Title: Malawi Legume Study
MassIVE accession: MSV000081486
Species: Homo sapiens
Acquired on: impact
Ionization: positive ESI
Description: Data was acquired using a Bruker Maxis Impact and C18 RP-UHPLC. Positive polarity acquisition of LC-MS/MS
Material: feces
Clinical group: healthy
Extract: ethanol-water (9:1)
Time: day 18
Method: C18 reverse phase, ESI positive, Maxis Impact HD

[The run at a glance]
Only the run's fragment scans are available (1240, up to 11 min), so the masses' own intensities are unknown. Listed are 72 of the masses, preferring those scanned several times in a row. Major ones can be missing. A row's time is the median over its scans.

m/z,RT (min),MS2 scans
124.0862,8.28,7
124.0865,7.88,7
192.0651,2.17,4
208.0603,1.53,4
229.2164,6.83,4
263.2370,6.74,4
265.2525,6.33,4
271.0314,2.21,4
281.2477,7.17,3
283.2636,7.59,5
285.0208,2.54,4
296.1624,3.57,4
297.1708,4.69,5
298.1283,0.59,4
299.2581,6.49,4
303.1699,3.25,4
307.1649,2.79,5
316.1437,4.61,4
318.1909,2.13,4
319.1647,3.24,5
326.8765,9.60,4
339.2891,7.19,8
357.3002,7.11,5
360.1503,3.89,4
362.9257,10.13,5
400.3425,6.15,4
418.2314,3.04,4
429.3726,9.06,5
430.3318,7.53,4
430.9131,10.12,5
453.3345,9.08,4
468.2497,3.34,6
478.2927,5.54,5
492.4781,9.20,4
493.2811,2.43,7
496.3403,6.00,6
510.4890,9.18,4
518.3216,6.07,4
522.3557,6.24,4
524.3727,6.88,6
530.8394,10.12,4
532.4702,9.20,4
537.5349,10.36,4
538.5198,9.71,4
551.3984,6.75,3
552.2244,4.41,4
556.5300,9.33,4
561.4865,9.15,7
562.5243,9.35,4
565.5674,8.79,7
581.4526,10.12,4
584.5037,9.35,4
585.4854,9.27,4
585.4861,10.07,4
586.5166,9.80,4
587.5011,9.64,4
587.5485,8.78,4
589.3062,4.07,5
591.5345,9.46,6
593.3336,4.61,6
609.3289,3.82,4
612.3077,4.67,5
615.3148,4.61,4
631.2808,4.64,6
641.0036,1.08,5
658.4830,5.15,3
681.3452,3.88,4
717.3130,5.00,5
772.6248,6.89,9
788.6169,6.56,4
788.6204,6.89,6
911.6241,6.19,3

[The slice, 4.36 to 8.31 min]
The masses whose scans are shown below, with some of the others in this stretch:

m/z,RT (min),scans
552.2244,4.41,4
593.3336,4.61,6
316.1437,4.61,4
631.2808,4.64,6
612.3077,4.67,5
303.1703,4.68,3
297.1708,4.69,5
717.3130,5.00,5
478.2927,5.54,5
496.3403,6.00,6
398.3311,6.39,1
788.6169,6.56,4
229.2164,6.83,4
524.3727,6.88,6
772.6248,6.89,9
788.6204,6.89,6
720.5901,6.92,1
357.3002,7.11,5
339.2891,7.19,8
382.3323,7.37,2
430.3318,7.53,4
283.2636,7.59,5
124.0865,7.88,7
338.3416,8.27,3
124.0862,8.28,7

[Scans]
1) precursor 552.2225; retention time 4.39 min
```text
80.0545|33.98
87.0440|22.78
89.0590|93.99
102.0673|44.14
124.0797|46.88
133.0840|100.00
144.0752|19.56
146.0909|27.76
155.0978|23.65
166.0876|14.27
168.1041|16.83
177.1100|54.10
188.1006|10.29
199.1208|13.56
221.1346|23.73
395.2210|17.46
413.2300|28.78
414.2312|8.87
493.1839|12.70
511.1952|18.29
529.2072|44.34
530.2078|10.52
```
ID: Fragments with one fitting formula: 87.0440 C4H7O2+.

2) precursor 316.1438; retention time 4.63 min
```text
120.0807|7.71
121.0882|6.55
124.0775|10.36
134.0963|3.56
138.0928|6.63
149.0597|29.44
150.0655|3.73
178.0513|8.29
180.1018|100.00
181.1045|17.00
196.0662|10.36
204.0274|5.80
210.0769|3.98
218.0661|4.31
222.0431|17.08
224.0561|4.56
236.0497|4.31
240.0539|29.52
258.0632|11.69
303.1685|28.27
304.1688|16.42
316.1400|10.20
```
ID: Fragments with one fitting formula: 120.0807 C8H10N+.

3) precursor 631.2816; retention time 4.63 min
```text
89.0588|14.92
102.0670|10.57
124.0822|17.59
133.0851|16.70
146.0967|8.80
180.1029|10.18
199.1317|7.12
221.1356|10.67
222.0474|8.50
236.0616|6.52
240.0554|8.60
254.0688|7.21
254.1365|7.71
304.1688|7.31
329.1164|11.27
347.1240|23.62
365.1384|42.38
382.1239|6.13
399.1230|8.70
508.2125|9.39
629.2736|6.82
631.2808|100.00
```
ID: Fragments with one fitting formula: 146.0967 C10H12N+.

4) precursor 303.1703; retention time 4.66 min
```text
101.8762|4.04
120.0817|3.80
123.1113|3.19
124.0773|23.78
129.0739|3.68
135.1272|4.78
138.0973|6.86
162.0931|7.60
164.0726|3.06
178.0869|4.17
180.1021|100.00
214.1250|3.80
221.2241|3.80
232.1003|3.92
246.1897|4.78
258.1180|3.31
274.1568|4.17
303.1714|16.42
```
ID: C17H23N2O3+; most likely C17H22N2O3 as [M+H]+. No structure assigned. This scan alone may not settle the call.
Peak assignments: 178.0869: C10H12NO2+; 180.1021: C10H14NO2+; 303.1714: C17H23N2O3+ (precursor)

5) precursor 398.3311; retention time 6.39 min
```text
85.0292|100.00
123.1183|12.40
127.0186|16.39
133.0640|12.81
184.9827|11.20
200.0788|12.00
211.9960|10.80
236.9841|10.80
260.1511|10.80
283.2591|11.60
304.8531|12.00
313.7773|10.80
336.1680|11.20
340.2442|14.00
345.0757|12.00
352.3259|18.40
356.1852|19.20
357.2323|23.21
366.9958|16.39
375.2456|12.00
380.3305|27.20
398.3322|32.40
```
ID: Mass differences fit CH2O2 to 352.3259.

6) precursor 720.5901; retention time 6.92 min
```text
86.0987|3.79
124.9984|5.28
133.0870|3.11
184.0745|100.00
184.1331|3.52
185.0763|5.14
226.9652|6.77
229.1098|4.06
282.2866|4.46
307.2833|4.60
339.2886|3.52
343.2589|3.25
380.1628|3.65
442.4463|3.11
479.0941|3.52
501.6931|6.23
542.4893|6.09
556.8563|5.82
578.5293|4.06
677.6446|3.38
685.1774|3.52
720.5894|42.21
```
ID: ether phosphatidylcholine; PC O-32:0; C40H82NO7P; [M+H]+.

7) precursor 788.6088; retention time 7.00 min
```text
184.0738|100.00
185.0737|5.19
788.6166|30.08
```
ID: Best ion formula, uncertain: C44H85NO8P+. What was isolated is the M+2 isotope of that ion.

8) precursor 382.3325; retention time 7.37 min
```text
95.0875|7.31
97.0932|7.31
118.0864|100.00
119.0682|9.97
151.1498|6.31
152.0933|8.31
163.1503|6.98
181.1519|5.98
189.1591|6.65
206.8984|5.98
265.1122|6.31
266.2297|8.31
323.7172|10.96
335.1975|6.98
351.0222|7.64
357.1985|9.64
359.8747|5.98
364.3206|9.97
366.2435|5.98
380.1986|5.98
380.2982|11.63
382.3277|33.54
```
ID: The ion is C23H44NO3+. Class: Carboxylic acids and derivatives.
Peak assignments: 118.0864: C5H12NO2+; 364.3206: C23H42NO2+; 382.3277: C23H44NO3+ (precursor)

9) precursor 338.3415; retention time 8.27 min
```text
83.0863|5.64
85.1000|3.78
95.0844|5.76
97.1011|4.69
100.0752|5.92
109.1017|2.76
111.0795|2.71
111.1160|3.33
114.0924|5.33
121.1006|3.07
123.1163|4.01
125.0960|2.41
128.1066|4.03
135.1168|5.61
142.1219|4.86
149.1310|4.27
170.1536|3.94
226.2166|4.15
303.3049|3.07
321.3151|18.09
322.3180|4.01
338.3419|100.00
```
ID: [M+H]+ of FA 22:1 amide, C22H43NO.
Peak assignments: 83.0863: C6H11+; 97.1011: C7H13+; 100.0752: C5H10NO+; 109.1017: C8H13+; 111.0795: C7H11O+; 111.1160: C8H15+; 121.1006: C9H13+; 123.1163: C9H15+; 125.0960: C8H13O+; 128.1066: C7H14NO+; 135.1168: C10H15+; 142.1219: C8H16NO+; 170.1536: C10H20NO+; 226.2166: C14H28NO+; 303.3049: C22H39+; 321.3151: C22H41O+; 338.3419: C22H44NO+ (precursor)

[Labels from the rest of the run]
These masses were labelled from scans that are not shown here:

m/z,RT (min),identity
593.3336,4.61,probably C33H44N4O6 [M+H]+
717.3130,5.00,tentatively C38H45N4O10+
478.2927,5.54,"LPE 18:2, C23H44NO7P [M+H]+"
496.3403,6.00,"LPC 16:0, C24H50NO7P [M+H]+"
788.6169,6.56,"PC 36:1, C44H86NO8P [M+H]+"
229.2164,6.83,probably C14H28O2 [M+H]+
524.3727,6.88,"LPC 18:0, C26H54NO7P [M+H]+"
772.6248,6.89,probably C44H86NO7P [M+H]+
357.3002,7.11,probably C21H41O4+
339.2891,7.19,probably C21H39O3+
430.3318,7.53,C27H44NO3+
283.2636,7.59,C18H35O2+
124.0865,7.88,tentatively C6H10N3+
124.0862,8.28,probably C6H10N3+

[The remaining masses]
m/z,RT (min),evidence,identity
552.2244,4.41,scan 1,unknown
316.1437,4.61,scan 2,unknown
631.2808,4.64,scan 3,unknown
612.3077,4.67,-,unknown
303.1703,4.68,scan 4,probably C17H22N2O3 [M+H]+
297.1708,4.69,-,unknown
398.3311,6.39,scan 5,unknown
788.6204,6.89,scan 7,perhaps an isotope peak of C44H85NO8P+
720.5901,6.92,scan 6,"PC O-32:0, C40H82NO7P [M+H]+"
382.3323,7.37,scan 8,C23H44NO3+
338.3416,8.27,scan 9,"FA 22:1 amide, C22H43NO [M+H]+, usually a lab contaminant"